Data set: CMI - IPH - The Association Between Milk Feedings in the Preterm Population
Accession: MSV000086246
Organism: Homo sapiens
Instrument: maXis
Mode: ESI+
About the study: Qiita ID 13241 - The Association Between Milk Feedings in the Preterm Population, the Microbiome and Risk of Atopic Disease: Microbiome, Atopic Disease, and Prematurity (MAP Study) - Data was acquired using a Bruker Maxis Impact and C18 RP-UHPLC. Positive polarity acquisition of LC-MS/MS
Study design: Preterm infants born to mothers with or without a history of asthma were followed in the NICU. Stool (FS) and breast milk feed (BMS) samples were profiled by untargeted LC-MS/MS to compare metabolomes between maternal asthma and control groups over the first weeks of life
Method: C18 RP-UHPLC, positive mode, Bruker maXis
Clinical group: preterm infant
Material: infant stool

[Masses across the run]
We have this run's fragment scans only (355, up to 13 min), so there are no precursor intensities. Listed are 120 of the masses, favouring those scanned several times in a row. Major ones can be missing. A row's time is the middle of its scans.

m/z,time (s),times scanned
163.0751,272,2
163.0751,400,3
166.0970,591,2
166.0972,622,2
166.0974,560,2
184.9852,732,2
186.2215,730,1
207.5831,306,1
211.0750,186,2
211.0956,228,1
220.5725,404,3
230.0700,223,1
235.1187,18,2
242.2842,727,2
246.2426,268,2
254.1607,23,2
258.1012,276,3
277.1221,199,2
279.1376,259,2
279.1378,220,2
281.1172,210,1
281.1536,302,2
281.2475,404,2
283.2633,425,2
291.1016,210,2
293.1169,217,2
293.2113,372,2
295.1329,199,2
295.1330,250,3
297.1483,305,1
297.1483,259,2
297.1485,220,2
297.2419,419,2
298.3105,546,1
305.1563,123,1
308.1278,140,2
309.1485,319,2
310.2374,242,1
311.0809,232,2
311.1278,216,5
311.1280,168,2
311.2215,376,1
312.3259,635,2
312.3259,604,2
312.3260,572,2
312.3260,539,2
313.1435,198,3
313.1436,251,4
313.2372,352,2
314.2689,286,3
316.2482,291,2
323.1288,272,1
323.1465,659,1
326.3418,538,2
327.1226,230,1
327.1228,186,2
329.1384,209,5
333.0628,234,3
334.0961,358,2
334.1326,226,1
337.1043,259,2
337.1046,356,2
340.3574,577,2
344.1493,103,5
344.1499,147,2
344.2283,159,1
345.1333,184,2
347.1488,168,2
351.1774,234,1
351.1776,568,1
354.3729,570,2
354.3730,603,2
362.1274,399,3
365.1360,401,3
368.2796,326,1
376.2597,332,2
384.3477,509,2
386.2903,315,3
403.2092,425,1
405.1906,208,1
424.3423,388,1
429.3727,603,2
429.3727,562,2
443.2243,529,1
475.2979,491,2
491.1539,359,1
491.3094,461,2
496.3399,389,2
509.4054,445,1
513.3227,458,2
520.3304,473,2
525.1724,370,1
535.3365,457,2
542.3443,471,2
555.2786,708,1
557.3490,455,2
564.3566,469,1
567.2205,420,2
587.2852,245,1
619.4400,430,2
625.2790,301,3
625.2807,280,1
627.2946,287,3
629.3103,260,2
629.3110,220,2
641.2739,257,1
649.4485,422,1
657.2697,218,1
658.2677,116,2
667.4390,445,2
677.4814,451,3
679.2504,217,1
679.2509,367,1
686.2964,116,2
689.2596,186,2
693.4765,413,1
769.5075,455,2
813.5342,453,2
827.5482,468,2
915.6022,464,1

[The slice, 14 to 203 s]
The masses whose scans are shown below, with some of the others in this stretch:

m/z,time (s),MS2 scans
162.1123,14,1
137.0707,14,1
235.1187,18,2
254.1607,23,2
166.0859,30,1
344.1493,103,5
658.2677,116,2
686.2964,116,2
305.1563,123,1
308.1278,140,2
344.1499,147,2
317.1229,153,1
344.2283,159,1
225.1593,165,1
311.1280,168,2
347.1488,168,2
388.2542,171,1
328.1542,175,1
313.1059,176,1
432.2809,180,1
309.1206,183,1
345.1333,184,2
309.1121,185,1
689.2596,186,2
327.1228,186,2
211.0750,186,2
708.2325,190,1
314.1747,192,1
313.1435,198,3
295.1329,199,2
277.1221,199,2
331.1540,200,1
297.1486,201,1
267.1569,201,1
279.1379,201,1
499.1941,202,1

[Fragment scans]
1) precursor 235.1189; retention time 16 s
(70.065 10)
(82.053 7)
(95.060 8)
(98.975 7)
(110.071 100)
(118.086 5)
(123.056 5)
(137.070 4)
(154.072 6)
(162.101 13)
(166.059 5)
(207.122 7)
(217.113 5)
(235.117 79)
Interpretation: Neutral formula C11H14N4O2 ([M+H]+); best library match Cyclo(his-pro), SMILES c1nc[nH]c1CC1NC(=O)C2CCCN2C1=O. (Carboxylic acids and derivatives).
Annotated peaks: 70.065 C4H8N+; 95.060 C5H7N2+; 110.071 C5H8N3+; 235.117 precursor

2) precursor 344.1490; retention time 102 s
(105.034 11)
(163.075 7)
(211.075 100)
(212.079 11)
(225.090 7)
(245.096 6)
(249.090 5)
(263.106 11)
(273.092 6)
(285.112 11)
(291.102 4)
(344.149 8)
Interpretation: Best ion formula, uncertain: C19H22NO5+. Confidence 0.84.
Annotated peaks: 105.034 C7H5O+; 163.075 C10H11O2+; 211.075 C14H11O2+; 225.090 C15H13O2+; 245.096 C18H13O+; 249.090 C17H13O2+; 263.106 C18H15O2+; 273.092 C19H13O2+; 285.112 C17H17O4+; 291.102 C19H15O3+; 344.149 precursor

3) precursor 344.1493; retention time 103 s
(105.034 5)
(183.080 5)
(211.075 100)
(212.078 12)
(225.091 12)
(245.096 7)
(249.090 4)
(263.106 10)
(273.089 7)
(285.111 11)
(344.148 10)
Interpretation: Best ion formula, uncertain: C19H22NO5+. Confidence 0.84.
Annotated peaks: 105.034 C7H5O+; 183.080 C13H11O+; 211.075 C14H11O2+; 225.091 C15H13O2+; 245.096 C18H13O+; 249.090 C17H13O2+; 263.106 C18H15O2+; 285.111 C17H17O4+; 344.148 precursor

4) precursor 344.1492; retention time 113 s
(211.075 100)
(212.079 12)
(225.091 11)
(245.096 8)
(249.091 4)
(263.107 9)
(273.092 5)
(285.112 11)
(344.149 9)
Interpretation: Best ion formula, uncertain: C19H22NO5+. Confidence 0.84.
Annotated peaks: 211.075 C14H11O2+; 225.091 C15H13O2+; 245.096 C18H13O+; 249.091 C17H13O2+; 263.107 C18H15O2+; 273.092 C19H13O2+; 285.112 C17H17O4+; 344.149 precursor

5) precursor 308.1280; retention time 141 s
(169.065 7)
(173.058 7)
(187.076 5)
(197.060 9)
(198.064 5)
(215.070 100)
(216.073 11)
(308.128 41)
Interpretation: Candidate ion formulas, none certain: C19H18NO3+, score 0.91. Under C19H18NO3+: fragments: 215.070 C13H11O3+, 197.060 C13H9O2+, 187.076 C12H11O2+, 169.065 C12H9O+. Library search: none.

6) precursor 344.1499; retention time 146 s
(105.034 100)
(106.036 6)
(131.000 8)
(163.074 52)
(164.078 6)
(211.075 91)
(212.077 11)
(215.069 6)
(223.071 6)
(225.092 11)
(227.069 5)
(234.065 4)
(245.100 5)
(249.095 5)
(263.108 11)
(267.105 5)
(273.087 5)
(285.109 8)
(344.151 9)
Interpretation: Probably not a sample metabolite as such: calcium adduct ion, CaC13H26N3O5+. Confidence 0.51.

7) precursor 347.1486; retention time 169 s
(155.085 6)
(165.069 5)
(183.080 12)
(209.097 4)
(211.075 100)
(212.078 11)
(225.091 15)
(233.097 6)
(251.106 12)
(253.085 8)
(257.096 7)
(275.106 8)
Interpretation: Tentatively Oc1ccc2cc1-c1cc(ccc1O)CC(O)C(O)CC(O)C(O)C2 or a related isomer (C19H22O6, [M+H]+). Confidence 0.50.
Annotated peaks: 155.085 C12H11+; 165.069 C13H9+; 183.080 C13H11O+; 209.097 C15H13O+; 211.075 C14H11O2+; 225.091 C15H13O2+; 233.097 C17H13O+; 251.106 C17H15O2+; 253.085 C16H13O3+; 257.096 C19H13O+; 275.106 C19H15O2+
Ranked candidates for C19H22O6 [M+H]+: Oc1ccc2cc1-c1cc(ccc1O)CC(O)C(O)CC(O)C(O)C2: 0.35; Oc1ccc2cc1-c1cc(ccc1O)CC(O)C(O)C(O)CC(O)C2: 0.11; something else: 0.54

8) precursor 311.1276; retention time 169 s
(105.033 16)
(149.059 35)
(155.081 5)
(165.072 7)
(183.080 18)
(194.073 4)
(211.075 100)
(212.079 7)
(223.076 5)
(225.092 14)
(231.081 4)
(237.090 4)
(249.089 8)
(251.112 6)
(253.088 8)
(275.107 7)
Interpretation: Ion C19H19O4+, likely [M+H]+ of C19H18O4; structure open. Confidence 0.86.
Annotated peaks: 105.033 C7H5O+; 149.059 C9H9O2+; 183.080 C13H11O+; 211.075 C14H11O2+; 223.076 C15H11O2+; 225.092 C15H13O2+; 231.081 C17H11O+; 275.107 C19H15O2+

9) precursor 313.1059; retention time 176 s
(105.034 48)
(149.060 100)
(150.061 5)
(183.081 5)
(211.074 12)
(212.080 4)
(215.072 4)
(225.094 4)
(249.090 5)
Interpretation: Candidate ion formulas, none certain: C12H18N4O4P+, score 0.09. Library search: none.

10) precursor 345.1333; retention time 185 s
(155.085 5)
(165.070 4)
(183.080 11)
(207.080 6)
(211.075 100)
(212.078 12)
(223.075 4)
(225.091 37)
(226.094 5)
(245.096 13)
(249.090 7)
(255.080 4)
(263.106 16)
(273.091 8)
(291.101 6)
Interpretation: Ion C19H21O6+, likely [M+H]+ of C19H20O6; structure open. Confidence 0.98.
Annotated peaks: 155.085 C12H11+; 165.070 C13H9+; 183.080 C13H11O+; 207.080 C15H11O+; 211.075 C14H11O2+; 223.075 C15H11O2+; 225.091 C15H13O2+; 245.096 C18H13O+; 249.090 C17H13O2+; 255.080 C19H11O+; 263.106 C18H15O2+; 273.091 C19H13O2+; 291.101 C19H15O3+
Ranked candidates for C19H20O6 [M+H]+: carpinontriol B, O=C1CCc2ccc(O)c(c2)-c2cc(ccc2O)CC(O)C(O)C1O: 0.14; Carpinontriol A, O=C1CC(O)C(O)Cc2ccc(O)c(c2)-c2cc(ccc2O)CC1O: 0.11; O=C1CC(O)Cc2ccc(O)c(c2)-c2cc(ccc2O)CC(O)C1O: 0.05; something else: 0.70

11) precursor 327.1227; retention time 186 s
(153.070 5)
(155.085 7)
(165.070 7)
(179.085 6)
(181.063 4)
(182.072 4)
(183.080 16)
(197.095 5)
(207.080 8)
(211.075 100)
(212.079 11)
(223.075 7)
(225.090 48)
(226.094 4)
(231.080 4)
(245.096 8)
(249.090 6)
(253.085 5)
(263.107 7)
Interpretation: Appears at about the same time as scan 10, and together they fit one molecule, C19H20O6, as [M+H]+ there and [M+H-H2O]+ here. The ion is then C19H19O5+.
Annotated peaks: 153.070 C12H9+; 155.085 C12H11+; 165.070 C13H9+; 179.085 C14H11+; 183.080 C13H11O+; 207.080 C15H11O+; 211.075 C14H11O2+; 223.075 C15H11O2+; 225.090 C15H13O2+; 231.080 C17H11O+; 245.096 C18H13O+; 249.090 C17H13O2+; 253.085 C16H13O3+; 263.107 C18H15O2+
Ranked candidates for C19H18O5 [M+H]+: O=C1CCc2ccc(O)c(c2)-c2cc(ccc2O)CCC(=O)C1O: 0.11; something else: 0.89

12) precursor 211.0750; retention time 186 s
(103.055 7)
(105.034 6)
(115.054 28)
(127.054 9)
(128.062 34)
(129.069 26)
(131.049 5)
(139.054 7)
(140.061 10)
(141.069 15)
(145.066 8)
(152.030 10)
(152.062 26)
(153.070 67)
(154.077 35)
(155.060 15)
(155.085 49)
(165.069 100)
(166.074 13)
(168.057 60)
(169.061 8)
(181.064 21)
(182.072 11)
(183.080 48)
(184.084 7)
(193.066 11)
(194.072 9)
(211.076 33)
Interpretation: Best ion formula, uncertain: C14H11O2+. Possibly formed in the source. Confidence 0.86.
Annotated peaks: 103.055 C8H7+; 105.034 C7H5O+; 115.054 C9H7+; 127.054 C10H7+; 128.062 C10H8+•; 129.069 C10H9+; 131.049 C9H7O+; 139.054 C11H7+; 140.061 C11H8+•; 141.069 C11H9+; 152.062 C12H8+•; 153.070 C12H9+; 154.077 C12H10+•; 155.085 C12H11+; 165.069 C13H9+; 168.057 C12H8O+•; 181.064 C13H9O+; 183.080 C13H11O+; 211.076 precursor

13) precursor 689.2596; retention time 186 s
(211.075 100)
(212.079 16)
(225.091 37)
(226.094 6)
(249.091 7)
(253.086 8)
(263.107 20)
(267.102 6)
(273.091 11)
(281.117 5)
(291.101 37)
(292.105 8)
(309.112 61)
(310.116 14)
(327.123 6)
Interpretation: Elutes with scan 10, and the two masses fit one molecule, C19H20O6, as [M+H]+ there and [2M+H]+ here. The ion is then C38H41O12+.
Annotated peaks: 211.075 C14H11O2+; 225.091 C15H13O2+; 249.091 C17H13O2+; 253.086 C16H13O3+; 263.107 C18H15O2+; 267.102 C17H15O3+; 273.091 C19H13O2+; 281.117 C18H17O3+; 291.101 C19H15O3+; 309.112 C19H17O4+; 327.123 C19H19O5+
Ranked candidates for C19H20O6 [2M+H]+: carpinontriol B, O=C1CCc2ccc(O)c(c2)-c2cc(ccc2O)CC(O)C(O)C1O: 0.27; Carpinontriol A, O=C1CC(O)C(O)Cc2ccc(O)c(c2)-c2cc(ccc2O)CC1O: 0.15; O=C1CC(O)Cc2ccc(O)c(c2)-c2cc(ccc2O)CC(O)C1O: 0.04; something else: 0.54

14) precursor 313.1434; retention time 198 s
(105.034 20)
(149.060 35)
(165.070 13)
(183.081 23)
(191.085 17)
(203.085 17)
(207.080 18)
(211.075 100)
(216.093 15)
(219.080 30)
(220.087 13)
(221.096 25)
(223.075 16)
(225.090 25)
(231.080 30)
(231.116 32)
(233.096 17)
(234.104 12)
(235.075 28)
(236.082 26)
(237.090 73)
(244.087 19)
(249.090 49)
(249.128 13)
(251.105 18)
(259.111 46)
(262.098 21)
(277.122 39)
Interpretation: Ion C19H21O4+, likely [M+H]+ of C19H20O4; structure open. Confidence 0.96.
Annotated peaks: 105.034 C7H5O+; 149.060 C9H9O2+; 165.070 C13H9+; 183.081 C13H11O+; 191.085 C15H11+; 203.085 C16H11+; 207.080 C15H11O+; 211.075 C14H11O2+; 216.093 C17H12+•; 219.080 C16H11O+; 221.096 C16H13O+; 223.075 C15H11O2+; 225.090 C15H13O2+; 231.080 C17H11O+; 233.096 C17H13O+; 234.104 C17H14O+•; 235.075 C16H11O2+; 237.090 C16H13O2+; 249.090 C17H13O2+; 249.128 C18H17O+; 259.111 C19H15O+; 262.098 C18H14O2+•; 277.122 C19H17O2+
Ranked candidates for C19H20O4 [M+H]+: O=C1CCc2ccc(O)c(c2)-c2cc(ccc2O)CCC(O)C1: 0.06; O=C1CCCCc2ccc(O)c(c2)-c2cc(ccc2O)CC1O: 0.05; something else: 0.89

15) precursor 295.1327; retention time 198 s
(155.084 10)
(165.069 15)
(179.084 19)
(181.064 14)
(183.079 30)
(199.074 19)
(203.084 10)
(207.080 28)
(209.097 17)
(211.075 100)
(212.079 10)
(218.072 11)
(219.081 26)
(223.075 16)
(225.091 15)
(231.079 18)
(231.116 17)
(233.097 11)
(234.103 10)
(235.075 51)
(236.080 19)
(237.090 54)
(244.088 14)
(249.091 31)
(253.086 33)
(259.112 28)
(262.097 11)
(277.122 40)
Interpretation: Composition C19H19O3+; not identified further. Confidence 1.00.
Annotated peaks: 165.069 C13H9+; 181.064 C13H9O+; 199.074 C13H11O2+; 207.080 C15H11O+; 211.075 C14H11O2+; 218.072 C16H10O+•; 219.081 C16H11O+; 223.075 C15H11O2+; 225.091 C15H13O2+; 231.116 C18H15+; 233.097 C17H13O+; 234.103 C17H14O+•; 235.075 C16H11O2+; 237.090 C16H13O2+; 244.088 C18H12O+•; 249.091 C17H13O2+; 253.086 C16H13O3+; 259.112 C19H15O+; 277.122 C19H17O2+

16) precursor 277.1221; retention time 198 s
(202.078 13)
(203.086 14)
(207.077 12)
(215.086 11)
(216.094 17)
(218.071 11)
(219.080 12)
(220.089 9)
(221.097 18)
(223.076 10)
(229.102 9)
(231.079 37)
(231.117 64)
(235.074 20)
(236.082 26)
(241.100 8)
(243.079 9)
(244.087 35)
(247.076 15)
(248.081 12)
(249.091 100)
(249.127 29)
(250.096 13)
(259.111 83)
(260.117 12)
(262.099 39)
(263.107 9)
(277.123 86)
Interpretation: Elutes with scan 14, and the two masses fit one molecule, C19H20O4, as [M+H]+ there and [M+H-2H2O]+ here. So this ion is probably C19H17O2+.
Annotated peaks: 202.078 C16H10+•; 203.086 C16H11+; 215.086 C17H11+; 216.094 C17H12+•; 219.080 C16H11O+; 221.097 C16H13O+; 223.076 C15H11O2+; 229.102 C18H13+; 231.079 C17H11O+; 231.117 C18H15+; 235.074 C16H11O2+; 236.082 C16H12O2+•; 247.076 C17H11O2+; 249.091 C17H13O2+; 249.127 C18H17O+; 259.111 C19H15O+; 262.099 C18H14O2+•; 263.107 C18H15O2+; 277.123 precursor

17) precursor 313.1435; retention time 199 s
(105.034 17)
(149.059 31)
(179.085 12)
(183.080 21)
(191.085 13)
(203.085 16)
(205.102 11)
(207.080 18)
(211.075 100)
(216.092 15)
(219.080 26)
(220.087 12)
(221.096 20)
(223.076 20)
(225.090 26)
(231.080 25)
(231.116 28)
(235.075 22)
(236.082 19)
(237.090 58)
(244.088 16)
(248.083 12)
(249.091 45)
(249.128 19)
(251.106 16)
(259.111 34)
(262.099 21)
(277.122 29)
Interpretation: Ion C19H21O4+, likely [M+H]+ of C19H20O4; structure open. Confidence 0.96.
Annotated peaks: 105.034 C7H5O+; 149.059 C9H9O2+; 179.085 C14H11+; 183.080 C13H11O+; 191.085 C15H11+; 203.085 C16H11+; 205.102 C16H13+; 207.080 C15H11O+; 211.075 C14H11O2+; 219.080 C16H11O+; 220.087 C16H12O+•; 221.096 C16H13O+; 223.076 C15H11O2+; 225.090 C15H13O2+; 231.080 C17H11O+; 231.116 C18H15+; 235.075 C16H11O2+; 236.082 C16H12O2+•; 237.090 C16H13O2+; 244.088 C18H12O+•; 248.083 C17H12O2+•; 249.091 C17H13O2+; 249.128 C18H17O+; 251.106 C17H15O2+; 259.111 C19H15O+; 262.099 C18H14O2+•; 277.122 C19H17O2+
Ranked candidates for C19H20O4 [M+H]+: O=C1CCc2ccc(O)c(c2)-c2cc(ccc2O)CCC(O)C1: 0.06; O=C1CCCCc2ccc(O)c(c2)-c2cc(ccc2O)CC1O: 0.05; something else: 0.89

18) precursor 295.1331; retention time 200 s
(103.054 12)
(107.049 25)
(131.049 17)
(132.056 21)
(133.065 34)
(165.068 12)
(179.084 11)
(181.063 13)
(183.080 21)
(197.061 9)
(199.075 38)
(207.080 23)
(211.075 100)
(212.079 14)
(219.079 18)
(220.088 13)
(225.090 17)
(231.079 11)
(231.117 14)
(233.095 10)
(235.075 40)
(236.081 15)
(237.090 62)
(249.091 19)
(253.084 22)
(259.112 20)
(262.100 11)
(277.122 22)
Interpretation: Ion C19H19O3+, likely [M+H]+ of C19H18O3; structure open. Confidence 0.98.
Annotated peaks: 103.054 C8H7+; 107.049 C7H7O+; 131.049 C9H7O+; 133.065 C9H9O+; 183.080 C13H11O+; 197.061 C13H9O2+; 199.075 C13H11O2+; 207.080 C15H11O+; 211.075 C14H11O2+; 220.088 C16H12O+•; 225.090 C15H13O2+; 231.117 C18H15+; 235.075 C16H11O2+; 237.090 C16H13O2+; 249.091 C17H13O2+; 259.112 C19H15O+; 262.100 C18H14O2+•; 277.122 C19H17O2+
Ranked candidates for C19H18O3 [M+H]+: O=C1C=CCCc2ccc(O)c(c2)-c2cc(ccc2O)CC1: 0.07; O=C1C=CCCc2ccc(cc2)Oc2cc(ccc2O)CC1 (in silico): 0.03; something else: 0.90

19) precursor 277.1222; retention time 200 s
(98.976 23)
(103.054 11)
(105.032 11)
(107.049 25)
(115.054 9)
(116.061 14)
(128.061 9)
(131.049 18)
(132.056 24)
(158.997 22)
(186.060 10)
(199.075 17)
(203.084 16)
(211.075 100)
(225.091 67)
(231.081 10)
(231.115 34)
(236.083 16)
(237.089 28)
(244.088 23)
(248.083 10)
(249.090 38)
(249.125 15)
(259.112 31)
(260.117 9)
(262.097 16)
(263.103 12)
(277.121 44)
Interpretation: Appears at about the same time as scan 14, and together they fit one molecule, C19H20O4, as [M+H]+ there and [M+H-2H2O]+ here. That would make the ion C19H17O2+.
Annotated peaks: 103.054 C8H7+; 107.049 C7H7O+; 115.054 C9H7+; 131.049 C9H7O+; 132.056 C9H8O+•; 199.075 C13H11O2+; 211.075 C14H11O2+; 225.091 C15H13O2+; 231.081 C17H11O+; 236.083 C16H12O2+•; 244.088 C18H12O+•; 259.112 C19H15O+; 277.121 precursor

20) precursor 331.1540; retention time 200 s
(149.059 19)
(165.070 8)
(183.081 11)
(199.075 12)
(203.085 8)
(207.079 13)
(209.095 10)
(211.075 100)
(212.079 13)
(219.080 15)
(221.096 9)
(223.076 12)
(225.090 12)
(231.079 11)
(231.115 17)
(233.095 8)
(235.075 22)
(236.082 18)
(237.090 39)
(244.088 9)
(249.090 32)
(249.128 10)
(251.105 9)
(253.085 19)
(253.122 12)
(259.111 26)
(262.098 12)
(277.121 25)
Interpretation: Tentatively Oc1ccc2cc1-c1cc(ccc1O)CC(O)C(O)CCC(O)C2 or a related isomer (C19H22O5, [M+H]+). Confidence 0.50.
Annotated peaks: 149.059 C9H9O2+; 165.070 C13H9+; 183.081 C13H11O+; 199.075 C13H11O2+; 203.085 C16H11+; 209.095 C15H13O+; 211.075 C14H11O2+; 219.080 C16H11O+; 221.096 C16H13O+; 225.090 C15H13O2+; 231.079 C17H11O+; 235.075 C16H11O2+; 237.090 C16H13O2+; 249.090 C17H13O2+; 249.128 C18H17O+; 253.085 C16H13O3+; 253.122 C17H17O2+; 259.111 C19H15O+; 262.098 C18H14O2+•; 277.121 C19H17O2+
Ranked candidates for C19H22O5 [M+H]+: Oc1ccc2cc1-c1cc(ccc1O)CC(O)C(O)CCC(O)C2: 0.13; Oc1ccc2cc1-c1cc(ccc1O)CC(O)C(O)CC(O)CC2: 0.05; something else: 0.82

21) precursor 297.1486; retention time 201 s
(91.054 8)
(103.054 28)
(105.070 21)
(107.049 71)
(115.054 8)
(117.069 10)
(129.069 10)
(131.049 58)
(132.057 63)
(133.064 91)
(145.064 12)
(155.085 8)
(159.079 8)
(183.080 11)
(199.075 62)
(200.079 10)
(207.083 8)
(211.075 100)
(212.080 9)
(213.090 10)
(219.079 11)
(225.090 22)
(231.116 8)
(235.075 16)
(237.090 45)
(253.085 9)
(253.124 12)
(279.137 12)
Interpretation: Ion C19H21O3+, likely [M+H]+ of C19H20O3; structure open. Confidence 0.93.
Annotated peaks: 91.054 C7H7+; 103.054 C8H7+; 105.070 C8H9+; 107.049 C7H7O+; 115.054 C9H7+; 117.069 C9H9+; 131.049 C9H7O+; 132.057 C9H8O+•; 133.064 C9H9O+; 145.064 C10H9O+; 155.085 C12H11+; 183.080 C13H11O+; 199.075 C13H11O2+; 211.075 C14H11O2+; 225.090 C15H13O2+; 231.116 C18H15+; 235.075 C16H11O2+; 237.090 C16H13O2+; 253.085 C16H13O3+; 279.137 C19H19O2+
Ranked candidates for C19H20O3 [M+H]+: acerogenin C, O=C1CCCCc2ccc(O)c(c2)Oc2ccc(cc2)CC1: 0.16; Acerogenin L, O=C1CCCCc2ccc(cc2)Oc2cc(ccc2O)CC1: 0.11; something else: 0.73

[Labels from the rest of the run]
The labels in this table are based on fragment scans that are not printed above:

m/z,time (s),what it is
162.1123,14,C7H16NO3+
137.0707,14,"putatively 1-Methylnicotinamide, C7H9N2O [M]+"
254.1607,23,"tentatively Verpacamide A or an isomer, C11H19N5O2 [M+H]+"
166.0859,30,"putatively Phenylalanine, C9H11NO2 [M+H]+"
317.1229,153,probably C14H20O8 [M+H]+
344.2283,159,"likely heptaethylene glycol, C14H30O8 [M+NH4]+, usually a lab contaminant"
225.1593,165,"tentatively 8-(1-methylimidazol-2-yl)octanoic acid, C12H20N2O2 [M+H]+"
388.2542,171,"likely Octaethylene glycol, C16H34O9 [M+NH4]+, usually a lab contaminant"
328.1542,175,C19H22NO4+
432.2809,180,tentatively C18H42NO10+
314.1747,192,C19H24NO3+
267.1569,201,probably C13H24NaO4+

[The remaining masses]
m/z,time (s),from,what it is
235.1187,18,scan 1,"putatively Cyclo(his-pro), C11H14N4O2 [M+H]+"
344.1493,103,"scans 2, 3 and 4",tentatively C19H22NO5+
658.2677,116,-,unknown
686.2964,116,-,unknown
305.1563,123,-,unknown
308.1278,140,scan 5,unknown
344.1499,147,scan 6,probably a calcium adduct ion
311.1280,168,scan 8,probably C19H18O4 [M+H]+
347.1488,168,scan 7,"tentatively Oc1ccc2cc1-c1cc(ccc1O)CC(O)C(O)CC(O)C(O)C2 or an isomer, C19H22O6 [M+H]+"
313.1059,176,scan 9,unknown
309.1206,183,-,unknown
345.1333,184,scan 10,probably C19H20O6 [M+H]+
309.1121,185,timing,probably [M+H-2H2O]+ of the molecule that gives 345.1333 (C19H20O6)
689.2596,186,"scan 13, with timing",probably [2M+H]+ of the molecule that gives 345.1333 (C19H20O6)
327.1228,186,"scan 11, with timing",probably [M+H-H2O]+ of the molecule that gives 345.1333 (C19H20O6)
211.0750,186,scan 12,tentatively C14H11O2+
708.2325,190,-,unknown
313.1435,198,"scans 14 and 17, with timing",probably [M+H-H2O]+ of the molecule that gives 331.1540 (tentatively Oc1ccc2cc1-c1cc(ccc1O)CC(O)C(O)CCC(O)C2 or an isomer)
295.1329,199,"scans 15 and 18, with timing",probably [M+H-2H2O]+ of the molecule that gives 331.1540 (tentatively Oc1ccc2cc1-c1cc(ccc1O)CC(O)C(O)CCC(O)C2 or an isomer)
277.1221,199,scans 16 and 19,C19H17O2+
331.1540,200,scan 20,"tentatively Oc1ccc2cc1-c1cc(ccc1O)CC(O)C(O)CCC(O)C2 or an isomer, C19H22O5 [M+H]+"
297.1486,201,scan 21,probably C19H20O3 [M+H]+
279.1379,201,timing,probably [M+H-H2O]+ of the molecule that gives 297.1486 (C19H20O3)
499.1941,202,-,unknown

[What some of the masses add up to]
- At 184 s, 4 masses probably come from one molecule, C19H20O6: 345.1333 [M+H]+, 327.1228 [M+H-H2O]+, 309.1121 [M+H-2H2O]+ and 689.2596 [2M+H]+.
- At 200 s, 3 masses probably come from one molecule, tentatively Oc1ccc2cc1-c1cc(ccc1O)CC(O)C(O)CCC(O)C2 or an isomer (C19H22O5): 331.1540 [M+H]+, 313.1435 [M+H-H2O]+ and 295.1329 [M+H-2H2O]+.
- At 201 s, 2 masses probably come from one molecule, C19H20O3: 297.1486 [M+H]+ and 279.1379 [M+H-H2O]+.